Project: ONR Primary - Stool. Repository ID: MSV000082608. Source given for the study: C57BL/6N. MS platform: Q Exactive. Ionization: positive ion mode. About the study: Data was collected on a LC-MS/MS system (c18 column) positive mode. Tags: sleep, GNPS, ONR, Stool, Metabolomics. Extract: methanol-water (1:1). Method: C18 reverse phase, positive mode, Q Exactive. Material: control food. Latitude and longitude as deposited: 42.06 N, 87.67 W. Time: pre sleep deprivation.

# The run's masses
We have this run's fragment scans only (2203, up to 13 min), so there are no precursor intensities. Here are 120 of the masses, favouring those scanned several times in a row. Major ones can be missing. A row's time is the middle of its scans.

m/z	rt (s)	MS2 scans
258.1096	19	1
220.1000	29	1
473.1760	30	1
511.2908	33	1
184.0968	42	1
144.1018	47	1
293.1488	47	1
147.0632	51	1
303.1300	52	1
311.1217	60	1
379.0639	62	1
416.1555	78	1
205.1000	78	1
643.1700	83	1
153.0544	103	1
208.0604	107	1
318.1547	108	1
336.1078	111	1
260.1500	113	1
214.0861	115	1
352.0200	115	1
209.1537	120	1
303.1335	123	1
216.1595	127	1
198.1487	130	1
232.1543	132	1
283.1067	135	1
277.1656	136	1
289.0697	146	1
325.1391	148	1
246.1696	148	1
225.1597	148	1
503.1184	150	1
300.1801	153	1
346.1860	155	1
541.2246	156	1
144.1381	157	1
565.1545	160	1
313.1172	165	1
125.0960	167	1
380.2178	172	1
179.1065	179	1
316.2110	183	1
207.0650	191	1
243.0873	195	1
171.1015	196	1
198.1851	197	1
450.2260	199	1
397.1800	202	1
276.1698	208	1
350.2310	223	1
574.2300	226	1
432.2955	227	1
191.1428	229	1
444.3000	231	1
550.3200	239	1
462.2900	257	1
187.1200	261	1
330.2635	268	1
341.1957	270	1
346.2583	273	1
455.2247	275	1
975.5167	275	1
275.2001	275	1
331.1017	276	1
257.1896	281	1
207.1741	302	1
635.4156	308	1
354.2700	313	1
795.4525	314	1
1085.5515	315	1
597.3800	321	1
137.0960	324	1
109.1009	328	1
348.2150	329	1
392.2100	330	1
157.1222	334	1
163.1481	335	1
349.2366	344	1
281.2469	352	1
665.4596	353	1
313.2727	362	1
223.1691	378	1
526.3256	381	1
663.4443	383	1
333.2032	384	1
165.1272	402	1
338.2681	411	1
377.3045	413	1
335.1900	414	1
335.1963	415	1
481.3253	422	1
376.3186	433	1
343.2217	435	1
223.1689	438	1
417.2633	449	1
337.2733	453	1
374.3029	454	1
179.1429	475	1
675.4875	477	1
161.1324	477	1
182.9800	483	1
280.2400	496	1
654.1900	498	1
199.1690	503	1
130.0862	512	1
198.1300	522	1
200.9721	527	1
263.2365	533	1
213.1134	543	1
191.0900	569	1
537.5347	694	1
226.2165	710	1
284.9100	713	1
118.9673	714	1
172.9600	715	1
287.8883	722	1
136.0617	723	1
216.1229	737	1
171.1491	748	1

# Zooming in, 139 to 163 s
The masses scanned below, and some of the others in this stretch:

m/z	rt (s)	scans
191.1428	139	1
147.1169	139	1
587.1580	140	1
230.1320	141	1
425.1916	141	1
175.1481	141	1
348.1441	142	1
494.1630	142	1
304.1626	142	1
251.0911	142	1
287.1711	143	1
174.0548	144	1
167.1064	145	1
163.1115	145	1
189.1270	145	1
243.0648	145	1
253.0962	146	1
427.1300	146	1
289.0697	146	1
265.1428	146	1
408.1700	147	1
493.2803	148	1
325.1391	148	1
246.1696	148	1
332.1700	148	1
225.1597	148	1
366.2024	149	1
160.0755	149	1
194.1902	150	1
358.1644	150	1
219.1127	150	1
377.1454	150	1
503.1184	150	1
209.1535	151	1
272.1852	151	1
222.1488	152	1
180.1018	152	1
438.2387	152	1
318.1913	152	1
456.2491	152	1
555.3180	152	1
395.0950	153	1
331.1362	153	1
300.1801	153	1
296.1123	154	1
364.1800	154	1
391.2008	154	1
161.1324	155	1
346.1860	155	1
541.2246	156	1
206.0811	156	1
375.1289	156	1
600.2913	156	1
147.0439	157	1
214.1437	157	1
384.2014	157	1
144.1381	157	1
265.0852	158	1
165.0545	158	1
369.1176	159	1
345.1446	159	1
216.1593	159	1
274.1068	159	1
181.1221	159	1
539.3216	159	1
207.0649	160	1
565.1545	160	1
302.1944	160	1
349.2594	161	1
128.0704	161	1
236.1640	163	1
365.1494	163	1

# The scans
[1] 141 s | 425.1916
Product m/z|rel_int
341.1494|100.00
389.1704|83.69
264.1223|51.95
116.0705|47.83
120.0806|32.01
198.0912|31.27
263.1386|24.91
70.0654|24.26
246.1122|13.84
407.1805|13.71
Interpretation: C20H29N2O8+; most likely C20H28N2O8 as [M+H]+. No structure assigned. Class: Carboxylic acids and derivatives.
Fragment ions: 70.0654 C4H8N+; 116.0705 C5H10NO2+; 120.0806 C8H10N+; 198.0912 C13H12NO+; 246.1122 C14H16NO3+ (C6H13NO5 lost); 263.1386 C14H19N2O3+ (C6H10O5 lost); 264.1223 C14H18NO4+ (C6H11NO4 lost); 341.1494 C19H21N2O4+; 389.1704 C20H25N2O6+ (2 H2O lost); 407.1805 C20H27N2O7+ (H2O lost)
Chance of each structure for C20H28N2O8 [M+H]+: O=C(CNC(Cc1ccccc1)C(=O)N1CCCC1C(=O)O)C(O)C(O)C(O)CO (in silico), p=13%; O=C(O)C1CCCN1C(=O)C(Cc1ccccc1)NCC1(O)OC(CO)C(O)C1O (in silico), p=4%; other, p=83%

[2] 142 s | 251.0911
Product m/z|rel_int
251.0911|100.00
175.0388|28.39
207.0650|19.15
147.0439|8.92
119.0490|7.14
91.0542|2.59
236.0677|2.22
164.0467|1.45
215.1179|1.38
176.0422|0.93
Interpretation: Level 3: related to the [M+H]+ ion of Sinapic acid, COc1cc(C=CC(=O)O)cc(OC)c1O, with +C2H2 (+26.0157 Da). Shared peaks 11, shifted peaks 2. So [M+H]+ of C13H14O5. The formula is firmer than the structure.
Fragment ions: 119.0490 C8H7O+ (C5H8O4 lost); 147.0439 C9H7O2+ (C4H8O3 lost); 175.0388 C10H7O3+ (C3H8O2 lost); 207.0650 C11H11O4+ (C2H4O lost); 251.0911 C13H15O5+ (precursor)

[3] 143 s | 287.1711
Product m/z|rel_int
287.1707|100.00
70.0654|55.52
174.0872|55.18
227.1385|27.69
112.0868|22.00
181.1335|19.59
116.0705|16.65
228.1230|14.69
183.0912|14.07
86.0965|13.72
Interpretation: C12H23N4O4+; most likely C12H22N4O4 as [M+H]+. No structure assigned. Class: Carboxylic acids and derivatives.
Fragment ions: 70.0654 C4H8N+; 86.0965 C5H12N+; 112.0868 C5H10N3+ (C7H13NO4 lost); 116.0705 C5H10NO2+ (C7H13N3O2 lost); 174.0872 C6H12N3O3+ (C6H11NO lost); 181.1335 C10H17N2O+ (C2H6N2O3 lost); 227.1385 C11H19N2O3+ (CH4N2O lost); 228.1230 C11H18NO4+ (CH5N3 lost); 287.1707 C12H23N4O4+ (precursor)

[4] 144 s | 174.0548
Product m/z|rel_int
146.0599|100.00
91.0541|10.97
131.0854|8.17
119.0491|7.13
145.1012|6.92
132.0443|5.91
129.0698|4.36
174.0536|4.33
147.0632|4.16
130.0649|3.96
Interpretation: The ion is C10H8NO2+.
Fragment ions: 91.0541 C7H7+ (C3HNO2 lost); 119.0491 C8H7O+ (C2HNO lost); 132.0443 C8H6NO+ (C2H2O lost); 146.0599 C9H8NO+ (CO lost); 174.0536 C10H8NO2+ (precursor)
Chance of each structure: (2-oxo-2,3-dihydro-1H-indol-3-yl)acetic acid, O=C(O)CC1C(O)=Nc2ccccc21 as [M+H-H2O]+, p=26%; N-Phenylmaleimide, O=C1C=CC(=O)N1c1ccccc1 as [M+H]+, p=4%; other, p=70%

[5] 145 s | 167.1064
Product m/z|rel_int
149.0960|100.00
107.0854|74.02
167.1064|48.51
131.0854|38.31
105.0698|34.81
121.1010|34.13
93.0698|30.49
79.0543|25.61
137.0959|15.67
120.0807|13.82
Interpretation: Precursor ion composition C10H15O2+; no structure assigned.
Fragment ions: 79.0543 C6H7+ (C4H8O2 lost); 93.0698 C7H9+ (C3H6O2 lost); 105.0698 C8H9+ (C2H6O2 lost); 107.0854 C8H11+ (C2H4O2 lost); 121.1010 C9H13+ (CH2O2 lost); 131.0854 C10H11+ (2 H2O lost); 137.0959 C9H13O+ (CH2O lost); 149.0960 C10H13O+ (H2O lost); 167.1064 C10H15O2+ (precursor)

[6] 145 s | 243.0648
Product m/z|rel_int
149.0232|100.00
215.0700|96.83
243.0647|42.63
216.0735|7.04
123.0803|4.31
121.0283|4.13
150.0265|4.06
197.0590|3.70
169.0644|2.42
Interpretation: The ion is C14H11O4+.
Fragment ions: 121.0283 C7H5O2+ (C7H6O2 lost); 149.0232 C8H5O3+ (C6H6O lost); 215.0700 C13H11O3+ (CO lost); 243.0647 C14H11O4+ (precursor)

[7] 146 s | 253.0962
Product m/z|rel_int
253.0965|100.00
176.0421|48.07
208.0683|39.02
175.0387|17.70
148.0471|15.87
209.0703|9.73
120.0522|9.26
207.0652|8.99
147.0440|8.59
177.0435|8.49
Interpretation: Formula: undetermined. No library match.

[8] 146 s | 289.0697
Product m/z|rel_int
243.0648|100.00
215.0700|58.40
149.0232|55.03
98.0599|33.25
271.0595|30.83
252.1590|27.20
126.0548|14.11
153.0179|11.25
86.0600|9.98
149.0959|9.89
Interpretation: C15H13O6+; most likely C15H12O6 as [M+H]+. No structure assigned.
Fragment ions: 149.0232 C8H5O3+ (C7H8O3 lost); 153.0179 C7H5O4+ (C8H8O2 lost); 215.0700 C13H11O3+ (C2H2O3 lost); 243.0648 C14H11O4+ (CH2O2 lost); 271.0595 C15H11O5+ (H2O lost)
Chance of each structure for C15H12O6 [M+H]+: Dihydrokaempferol, O=C1c2c(O)cc(O)cc2OC(c2ccc(O)cc2)C1O, p=18%; Maesopsin, O=C1c2c(O)cc(O)cc2OC1(O)Cc1ccc(O)cc1, p=6%; 3,3,5,7-tetrahydroxy-2-phenyl-2H-chromen-4-one, O=C1c2c(O)cc(O)cc2OC(c2ccccc2)C1(O)O, p=5%; other, p=71%

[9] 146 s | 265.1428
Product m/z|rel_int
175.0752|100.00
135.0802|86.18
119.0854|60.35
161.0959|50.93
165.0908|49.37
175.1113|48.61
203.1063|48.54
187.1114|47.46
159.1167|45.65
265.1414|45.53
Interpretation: The ion is C15H21O4+.
Fragment ions: 119.0854 C9H11+ (C6H10O4 lost); 135.0802 C9H11O+ (C6H10O3 lost); 159.1167 C12H15+ (C3H6O4 lost); 161.0959 C11H13O+ (C4H8O3 lost); 165.0908 C10H13O2+ (C5H8O2 lost); 175.0752 C11H11O2+ (C4H10O2 lost); 175.1113 C12H15O+ (C3H6O3 lost); 187.1114 C13H15O+ (C2H6O3 lost); 203.1063 C13H15O2+ (C2H6O2 lost); 265.1414 C15H21O4+ (precursor)

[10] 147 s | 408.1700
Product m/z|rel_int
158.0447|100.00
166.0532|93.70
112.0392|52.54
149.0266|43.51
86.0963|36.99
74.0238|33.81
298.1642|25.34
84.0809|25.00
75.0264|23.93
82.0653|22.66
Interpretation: Low-mass fragments fit 158.0447 C6H8NO4+, 112.0392 C5H6NO2+, 86.0963 C5H12N+, 84.0809 C5H10N+, 82.0653 C5H8N+, 74.0238 C2H4NO2+. Formula: undetermined. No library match.

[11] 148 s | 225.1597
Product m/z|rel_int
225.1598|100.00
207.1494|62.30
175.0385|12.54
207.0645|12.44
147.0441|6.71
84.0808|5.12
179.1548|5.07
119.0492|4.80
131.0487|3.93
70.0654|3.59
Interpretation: Tentative composition C12H21N2O2+.
Fragment ions: 70.0654 C4H8N+ (C8H13NO2 lost); 84.0808 C5H10N+ (C7H11NO2 lost); 119.0492 C8H7O+; 179.1548 C11H19N2+ (CH2O2 lost); 207.1494 C12H19N2O+ (H2O lost); 225.1598 C12H21N2O2+ (precursor)

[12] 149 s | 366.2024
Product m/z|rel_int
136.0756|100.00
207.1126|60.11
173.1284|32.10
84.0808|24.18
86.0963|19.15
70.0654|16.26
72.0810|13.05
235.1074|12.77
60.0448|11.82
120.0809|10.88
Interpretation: C18H28N3O5+; most likely C18H27N3O5 as [M+H]+. No structure assigned.
Fragment ions: 60.0448 C2H6NO+; 70.0654 C4H8N+; 72.0810 C4H10N+; 84.0808 C5H10N+; 86.0963 C5H12N+; 120.0809 C8H10N+; 136.0756 C8H10NO+; 173.1284 C8H17N2O2+ (C10H11NO3 lost); 207.1126 C11H15N2O2+ (C7H13NO3 lost); 235.1074 C12H15N2O3+ (C6H13NO2 lost)
Chance of each structure for C18H27N3O5 [M+H]+: Ala-Tyr-Leu, CC(C)CC(NC(=O)C(Cc1ccc(O)cc1)NC(=O)C(C)N)C(=O)O, p=5%; Ala-Tyr-Ile, CCC(C)C(NC(=O)C(Cc1ccc(O)cc1)NC(=O)C(C)N)C(=O)O, p=4%; Tyr-Ala-Leu, CC(C)CC(NC(=O)C(C)NC(=O)C(N)Cc1ccc(O)cc1)C(=O)O, p=4%; other, p=87%

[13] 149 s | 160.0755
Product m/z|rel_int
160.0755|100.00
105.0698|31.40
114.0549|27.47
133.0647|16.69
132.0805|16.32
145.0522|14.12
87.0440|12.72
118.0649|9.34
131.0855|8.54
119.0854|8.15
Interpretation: The ion is C10H10NO+.
Fragment ions: 105.0698 C8H9+ (C2HNO lost); 118.0649 C8H8N+ (C2H2O lost); 132.0805 C9H10N+ (CO lost); 133.0647 C9H9O+ (HCN lost); 145.0522 C9H7NO+•; 160.0755 C10H10NO+ (precursor)

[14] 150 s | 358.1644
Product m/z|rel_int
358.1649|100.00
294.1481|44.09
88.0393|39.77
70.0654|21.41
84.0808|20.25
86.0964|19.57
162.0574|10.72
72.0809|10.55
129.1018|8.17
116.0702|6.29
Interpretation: Level 4: C20H24NO5+.
Fragment ions: 70.0654 C4H8N+; 72.0809 C4H10N+; 84.0808 C5H10N+; 86.0964 C5H12N+; 88.0393 C3H6NO2+; 116.0702 C5H10NO2+; 294.1481 C19H20NO2+ (CH2O2 + H2O lost); 358.1649 C20H24NO5+ (precursor)

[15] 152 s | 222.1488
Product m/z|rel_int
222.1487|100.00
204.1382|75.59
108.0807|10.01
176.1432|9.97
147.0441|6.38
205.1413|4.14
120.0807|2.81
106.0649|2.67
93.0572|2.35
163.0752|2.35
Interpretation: The ion is C13H20NO2+.
Fragment ions: 108.0807 C7H10N+ (C6H10O2 lost); 176.1432 C12H18N+ (CH2O2 lost); 204.1382 C13H18NO+ (H2O lost); 222.1487 C13H20NO2+ (precursor)

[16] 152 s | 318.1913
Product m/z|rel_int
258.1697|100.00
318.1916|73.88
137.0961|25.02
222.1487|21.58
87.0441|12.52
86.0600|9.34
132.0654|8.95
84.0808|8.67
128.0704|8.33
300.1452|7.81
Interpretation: Tentative composition C15H28NO6+. This ion alone may not settle the call.
Fragment ions: 84.0808 C5H10N+; 86.0600 C4H8NO+; 87.0441 C4H7O2+; 128.0704 C6H10NO2+ (C9H18O4 lost); 132.0654 C5H10NO3+ (C10H18O3 lost); 137.0961 C9H13O+ (C6H15NO5 lost); 222.1487 C13H20NO2+; 258.1697 C13H24NO4+ (C2H4O2 lost); 318.1916 C15H28NO6+ (precursor)

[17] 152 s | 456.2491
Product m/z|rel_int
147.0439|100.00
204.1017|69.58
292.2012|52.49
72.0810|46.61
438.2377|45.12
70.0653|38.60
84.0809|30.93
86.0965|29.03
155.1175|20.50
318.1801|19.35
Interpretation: C25H34N3O5+; most likely C25H33N3O5 as [M+H]+. No structure assigned.
Fragment ions: 70.0653 C4H8N+; 72.0810 C4H10N+; 84.0809 C5H10N+; 86.0965 C5H12N+; 147.0439 C9H7O2+; 155.1175 C8H15N2O+; 204.1017 C12H14NO2+; 292.2012 C16H26N3O2+ (C9H8O3 lost); 318.1801 C17H24N3O3+ (C8H10O2 lost); 438.2377 C25H32N3O4+ (H2O lost)

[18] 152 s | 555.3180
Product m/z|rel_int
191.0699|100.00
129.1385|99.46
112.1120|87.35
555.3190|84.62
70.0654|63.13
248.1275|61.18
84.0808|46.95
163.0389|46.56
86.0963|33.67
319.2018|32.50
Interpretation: C30H43N4O6+; most likely C30H42N4O6 as [M+H]+. No structure assigned.
Fragment ions: 70.0654 C4H8N+; 84.0808 C5H10N+; 86.0963 C5H12N+; 112.1120 C7H14N+; 129.1385 C7H17N2+; 163.0389 C9H7O3+; 191.0699 C11H11O3+; 248.1275 C14H18NO3+; 319.2018 C18H27N2O3+; 555.3190 C30H43N4O6+ (precursor)

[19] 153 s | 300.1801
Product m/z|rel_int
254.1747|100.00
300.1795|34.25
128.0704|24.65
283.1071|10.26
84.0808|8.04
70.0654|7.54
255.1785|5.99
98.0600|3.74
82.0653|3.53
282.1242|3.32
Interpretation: The ion is C15H26NO5+. Class: Carboxylic acids and derivatives.
Fragment ions: 70.0654 C4H8N+; 84.0808 C5H10N+; 128.0704 C6H10NO2+ (C9H16O3 lost); 254.1747 C14H24NO3+ (CH2O2 lost); 300.1795 C15H26NO5+ (precursor)

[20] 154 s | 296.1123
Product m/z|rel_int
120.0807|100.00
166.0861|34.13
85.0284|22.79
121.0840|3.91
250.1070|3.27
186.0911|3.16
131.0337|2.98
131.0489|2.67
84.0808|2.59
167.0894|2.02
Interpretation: C14H18NO6+; most likely C14H17NO6 as [M+H]+. No structure assigned. Class: Carboxylic acids and derivatives.
Fragment ions: 85.0284 C4H5O2+; 120.0807 C8H10N+ (C6H8O6 lost); 166.0861 C9H12NO2+ (C5H6O4 lost)
Chance of each structure for C14H17NO6 [M+H]+: O=C(CCC(O)C(=O)O)NC(Cc1ccccc1)C(=O)O (in silico), p=20%; 2-[[(1R)-1-carboxy-2-phenylethyl]amino]pentanedioic acid, O=C(O)CCC(NC(Cc1ccccc1)C(=O)O)C(=O)O, p=3%; other, p=77%

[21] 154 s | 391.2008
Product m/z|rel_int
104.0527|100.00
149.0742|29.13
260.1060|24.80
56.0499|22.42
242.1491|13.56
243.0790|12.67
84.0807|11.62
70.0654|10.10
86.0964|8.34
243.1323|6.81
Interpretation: C16H31N4O5S+; most likely C16H30N4O5S as [M+H]+. No structure assigned. Class: Carboxylic acids and derivatives.
Fragment ions: 56.0499 C3H6N+; 70.0654 C4H8N+; 84.0807 C5H10N+; 86.0964 C5H12N+; 104.0527 C4H10NS+; 149.0742 C5H13N2OS+; 242.1491 C11H20N3O3+ (C5H11NO2S lost); 243.0790 C10H15N2O3S+ (C6H16N2O2 lost); 260.1060 C10H18N3O3S+ (C6H13NO2 lost)

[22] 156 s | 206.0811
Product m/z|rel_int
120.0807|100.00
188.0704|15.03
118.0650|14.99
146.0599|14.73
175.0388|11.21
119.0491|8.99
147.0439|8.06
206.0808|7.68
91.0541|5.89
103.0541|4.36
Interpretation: C11H12NO3+; most likely C11H11NO3 as [M+H]+. No structure assigned.
Fragment ions: 91.0541 C7H7+ (C4H5NO3 lost); 103.0541 C8H7+ (C3H5NO3 lost); 118.0650 C8H8N+ (C3H4O3 lost); 119.0491 C8H7O+ (C3H5NO2 lost); 120.0807 C8H10N+ (C3H2O3 lost); 146.0599 C9H8NO+ (C2H4O2 lost); 147.0439 C9H7O2+ (C2H5NO lost); 175.0388 C10H7O3+ (CH5N lost); 188.0704 C11H10NO2+ (H2O lost); 206.0808 C11H12NO3+ (precursor)

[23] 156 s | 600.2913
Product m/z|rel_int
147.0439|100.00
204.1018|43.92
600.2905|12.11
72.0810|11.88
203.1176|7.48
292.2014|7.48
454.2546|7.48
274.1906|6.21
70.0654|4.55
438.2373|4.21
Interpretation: C31H42N3O9+; most likely C31H41N3O9 as [M+H]+. No structure assigned. Class: Organooxygen compounds.
Fragment ions: 70.0654 C4H8N+; 72.0810 C4H10N+; 147.0439 C9H7O2+; 203.1176 C12H15N2O+; 204.1018 C12H14NO2+; 274.1906 C16H24N3O+; 292.2014 C16H26N3O2+; 438.2373 C25H32N3O4+ (C6H10O5 lost); 454.2546 C22H36N3O7+ (C9H6O2 lost); 600.2905 C31H42N3O9+ (precursor)

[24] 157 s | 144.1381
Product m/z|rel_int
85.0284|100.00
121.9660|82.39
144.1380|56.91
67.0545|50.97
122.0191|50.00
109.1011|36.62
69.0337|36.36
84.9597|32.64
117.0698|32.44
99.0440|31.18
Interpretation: C8H18NO+; most likely C8H17NO as [M+H]+. No structure assigned.

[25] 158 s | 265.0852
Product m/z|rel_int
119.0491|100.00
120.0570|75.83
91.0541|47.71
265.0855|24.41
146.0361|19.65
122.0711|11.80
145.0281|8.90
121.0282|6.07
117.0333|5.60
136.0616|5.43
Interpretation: The ion is C17H13O3+.
Fragment ions: 91.0541 C7H7+ (C10H6O3 lost); 117.0333 C8H5O+ (C9H8O2 lost); 119.0491 C8H7O+ (C9H6O2 lost); 120.0570 C8H8O+•; 121.0282 C7H5O2+ (C10H8O lost); 145.0281 C9H5O2+ (C8H8O lost); 146.0361 C9H6O2+•; 265.0855 C17H13O3+ (precursor)

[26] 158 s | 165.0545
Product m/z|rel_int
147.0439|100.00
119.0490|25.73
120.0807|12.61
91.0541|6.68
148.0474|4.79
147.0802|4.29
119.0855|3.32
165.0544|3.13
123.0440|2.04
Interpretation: C9H8O3, seen as [M+H]+. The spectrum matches p-coumaric acid, O=C(O)C=Cc1ccc(O)cc1 (MSI level 2). Alternative with the same formula: 3-hydroxycinnamic acid (O=C(O)C=Cc1cccc(O)c1). (Phenylpropanoids and polyketides / Cinnamic acids and derivatives).
Fragment ions: 91.0541 C7H7+ (C2H2O3 lost); 119.0490 C8H7O+ (CH2O2 lost); 123.0440 C7H7O2+ (C2H2O lost); 147.0439 C9H7O2+ (H2O lost); 165.0544 C9H9O3+ (precursor)

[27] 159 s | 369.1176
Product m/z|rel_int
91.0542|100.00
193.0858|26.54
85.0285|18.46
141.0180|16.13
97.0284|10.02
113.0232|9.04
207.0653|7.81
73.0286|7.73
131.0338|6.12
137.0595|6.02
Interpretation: The ion is C17H21O9+. Class: Organooxygen compounds.
Fragment ions: 73.0286 C3H5O2+; 85.0285 C4H5O2+; 91.0542 C7H7+; 97.0284 C5H5O2+; 113.0232 C5H5O3+; 131.0338 C5H7O4+; 137.0595 C8H9O2+; 141.0180 C6H5O4+; 193.0858 C11H13O3+ (C6H8O6 lost); 207.0653 C11H11O4+ (C6H10O5 lost)

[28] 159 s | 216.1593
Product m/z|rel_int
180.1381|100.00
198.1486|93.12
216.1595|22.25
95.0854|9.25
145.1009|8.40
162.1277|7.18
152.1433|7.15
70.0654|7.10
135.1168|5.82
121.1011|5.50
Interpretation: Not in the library, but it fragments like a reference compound (CC(O)CNCCCCCC(=O)O) offset by +26.0157 = +C2H2. 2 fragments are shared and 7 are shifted. So [M+H]+ of C11H21NO3. The link is tentative.
Fragment ions: 95.0854 C7H11+ (C4H11NO3 lost); 152.1433 C10H18N+ (CH2O2 + H2O lost); 162.1277 C11H16N+ (3 H2O lost); 180.1381 C11H18NO+ (2 H2O lost); 198.1486 C11H20NO2+ (H2O lost); 216.1595 C11H22NO3+ (precursor)

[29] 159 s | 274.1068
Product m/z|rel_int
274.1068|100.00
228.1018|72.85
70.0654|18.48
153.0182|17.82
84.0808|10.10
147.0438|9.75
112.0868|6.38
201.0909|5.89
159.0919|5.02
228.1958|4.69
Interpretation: C15H16NO4+; most likely C15H15NO4 as [M+H]+. No structure assigned.
Fragment ions: 70.0654 C4H8N+; 84.0808 C5H10N+ (C10H6O4 lost); 147.0438 C9H7O2+ (C6H9NO2 lost); 153.0182 C7H5O4+ (C8H11N lost); 201.0909 C13H13O2+ (C2H3NO2 lost); 228.1018 C14H14NO2+ (CH2O2 lost); 274.1068 C15H16NO4+ (precursor)

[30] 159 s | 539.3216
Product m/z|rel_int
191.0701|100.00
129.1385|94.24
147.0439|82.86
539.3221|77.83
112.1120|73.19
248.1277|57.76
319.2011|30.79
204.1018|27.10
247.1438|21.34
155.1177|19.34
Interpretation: C30H43N4O5+; most likely C30H42N4O5 as [M+H]+. No structure assigned.
Fragment ions: 112.1120 C7H14N+; 129.1385 C7H17N2+; 147.0439 C9H7O2+; 155.1177 C8H15N2O+; 191.0701 C11H11O3+; 204.1018 C12H14NO2+; 247.1438 C14H19N2O2+; 248.1277 C14H18NO3+; 319.2011 C18H27N2O3+; 539.3221 C30H43N4O5+ (precursor)
Chance of each structure for C30H42N4O5 [M+H]+: COc1ccc(C=CC(=O)N2CCCCNCCCNC(c3ccc(O)cc3)CC(=O)NCCC2)cc1OC (in silico), p=13%; other, p=87%

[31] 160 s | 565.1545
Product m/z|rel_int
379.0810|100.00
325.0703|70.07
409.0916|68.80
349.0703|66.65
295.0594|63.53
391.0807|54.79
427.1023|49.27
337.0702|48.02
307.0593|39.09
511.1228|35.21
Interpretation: [M+H]+ of Isoschaftoside (C26H28O14); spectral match. O=c1cc(-c2ccc(O)cc2)oc2c(C3OC(CO)C(O)C(O)C3O)c(O)c(C3OCC(O)C(O)C3O)c(O)c12 Alternative with the same formula: Schaftoside (O=c1cc(-c2ccc(O)cc2)oc2c(C3OCC(O)C(O)C3O)c(O)c(C3OC(CO)C(O)C(O)C3O)c(O)c12). Class: Phenylpropanoids and polyketides > Flavonoids.
Fragment ions: 295.0594 C17H11O5+; 307.0593 C18H11O5+; 325.0703 C18H13O6+; 337.0702 C19H13O6+; 427.1023 C22H19O9+ (C4H10O5 lost); 511.1228 C26H23O11+ (3 H2O lost)

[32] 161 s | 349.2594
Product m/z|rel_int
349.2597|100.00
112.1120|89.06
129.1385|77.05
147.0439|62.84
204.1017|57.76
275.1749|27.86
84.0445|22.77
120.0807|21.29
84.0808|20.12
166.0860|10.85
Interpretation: C19H33N4O2+; most likely C19H32N4O2 as [M+H]+. No structure assigned.
Fragment ions: 84.0445 C4H6NO+; 84.0808 C5H10N+; 112.1120 C7H14N+; 120.0807 C8H10N+; 129.1385 C7H17N2+; 147.0439 C9H7O2+; 166.0860 C9H12NO2+ (C10H21N3 lost); 204.1017 C12H14NO2+ (C7H19N3 lost); 275.1749 C16H23N2O2+ (C3H10N2 lost); 349.2597 C19H33N4O2+ (precursor)
Chance of each structure for C19H32N4O2 [M+H]+: NCCCNCCCCNCCCNC(=O)C=Cc1ccc(O)cc1 (in silico), p=19%; NCCCNCCCCNCCCNC(=O)C=Cc1cccc(O)c1, p=13%; other, p=68%

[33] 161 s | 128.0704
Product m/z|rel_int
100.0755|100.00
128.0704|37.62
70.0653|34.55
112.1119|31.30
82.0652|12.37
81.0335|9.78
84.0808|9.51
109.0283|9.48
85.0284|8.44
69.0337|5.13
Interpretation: Tentative composition C6H10NO2+. Possibly formed in the source.
Fragment ions: 69.0337 C4H5O+ (C2H5NO lost); 70.0653 C4H8N+ (C2H2O2 lost); 81.0335 C5H5O+ (CH5NO lost); 82.0652 C5H8N+ (CH2O2 lost); 84.0808 C5H10N+ (CO2 lost); 85.0284 C4H5O2+ (C2H5N lost); 100.0755 C5H10NO+ (CO lost); 128.0704 C6H10NO2+ (precursor)

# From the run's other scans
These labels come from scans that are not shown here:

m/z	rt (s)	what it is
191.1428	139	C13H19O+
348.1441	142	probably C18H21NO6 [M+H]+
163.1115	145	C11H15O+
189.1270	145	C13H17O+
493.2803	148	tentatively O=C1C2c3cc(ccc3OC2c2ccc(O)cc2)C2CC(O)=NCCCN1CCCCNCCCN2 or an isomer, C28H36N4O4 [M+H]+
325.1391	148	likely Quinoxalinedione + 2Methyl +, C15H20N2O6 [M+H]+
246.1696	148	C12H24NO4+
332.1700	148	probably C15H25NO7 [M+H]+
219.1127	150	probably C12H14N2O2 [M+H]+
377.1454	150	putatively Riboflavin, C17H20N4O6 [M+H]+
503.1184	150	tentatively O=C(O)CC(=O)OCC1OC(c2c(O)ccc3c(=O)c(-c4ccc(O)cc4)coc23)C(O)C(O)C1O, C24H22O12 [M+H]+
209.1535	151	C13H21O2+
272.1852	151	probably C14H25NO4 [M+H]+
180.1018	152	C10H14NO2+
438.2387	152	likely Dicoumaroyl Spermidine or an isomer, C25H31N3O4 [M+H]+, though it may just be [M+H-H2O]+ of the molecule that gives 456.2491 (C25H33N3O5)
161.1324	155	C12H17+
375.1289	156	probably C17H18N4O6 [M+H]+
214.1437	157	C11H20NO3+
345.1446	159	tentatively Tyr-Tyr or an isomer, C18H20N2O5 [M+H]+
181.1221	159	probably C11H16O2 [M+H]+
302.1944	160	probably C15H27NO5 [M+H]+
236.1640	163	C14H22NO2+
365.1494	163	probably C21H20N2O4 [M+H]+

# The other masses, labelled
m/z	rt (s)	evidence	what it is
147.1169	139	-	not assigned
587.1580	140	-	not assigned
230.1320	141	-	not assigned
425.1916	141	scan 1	probably C20H28N2O8 [M+H]+
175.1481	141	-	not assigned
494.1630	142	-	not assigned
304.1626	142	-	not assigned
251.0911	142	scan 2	probably C13H14O5 [M+H]+
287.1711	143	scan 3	probably C12H22N4O4 [M+H]+
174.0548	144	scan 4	C10H8NO2+
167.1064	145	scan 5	C10H15O2+
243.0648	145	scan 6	C14H11O4+
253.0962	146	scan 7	not assigned
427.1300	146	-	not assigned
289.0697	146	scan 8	probably C15H12O6 [M+H]+
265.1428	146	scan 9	C15H21O4+
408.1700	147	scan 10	not assigned
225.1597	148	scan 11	tentatively C12H21N2O2+
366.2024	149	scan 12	probably C18H27N3O5 [M+H]+
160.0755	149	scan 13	C10H10NO+
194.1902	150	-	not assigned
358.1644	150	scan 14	C20H24NO5+
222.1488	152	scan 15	C13H20NO2+
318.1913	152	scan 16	tentatively C15H28NO6+
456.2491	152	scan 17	probably C25H33N3O5 [M+H]+
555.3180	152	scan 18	probably C30H42N4O6 [M+H]+
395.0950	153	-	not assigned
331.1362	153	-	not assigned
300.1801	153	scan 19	C15H26NO5+
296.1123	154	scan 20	probably C14H17NO6 [M+H]+
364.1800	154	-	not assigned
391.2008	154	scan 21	probably C16H30N4O5S [M+H]+
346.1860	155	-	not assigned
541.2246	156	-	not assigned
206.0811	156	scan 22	probably C11H11NO3 [M+H]+
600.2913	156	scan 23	probably C31H41N3O9 [M+H]+
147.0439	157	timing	probably [M+H-H2O]+ of the molecule that gives 165.0545 (putatively p-coumaric acid or an isomer)
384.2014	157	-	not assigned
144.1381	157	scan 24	probably C8H17NO [M+H]+
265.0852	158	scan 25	C17H13O3+
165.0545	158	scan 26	putatively p-coumaric acid or an isomer, C9H8O3 [M+H]+
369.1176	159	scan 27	C17H21O9+
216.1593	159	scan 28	probably C11H21NO3 [M+H]+
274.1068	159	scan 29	probably C15H15NO4 [M+H]+
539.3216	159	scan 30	probably C30H42N4O5 [M+H]+
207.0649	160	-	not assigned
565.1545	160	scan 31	putatively Isoschaftoside or an isomer, C26H28O14 [M+H]+
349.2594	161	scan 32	probably C19H32N4O2 [M+H]+
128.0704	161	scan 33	tentatively C6H10NO2+

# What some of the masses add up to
- At 158 s, 2 masses probably come from one molecule, putatively p-coumaric acid or an isomer (C9H8O3): 165.0545 [M+H]+ and 147.0439 [M+H-H2O]+.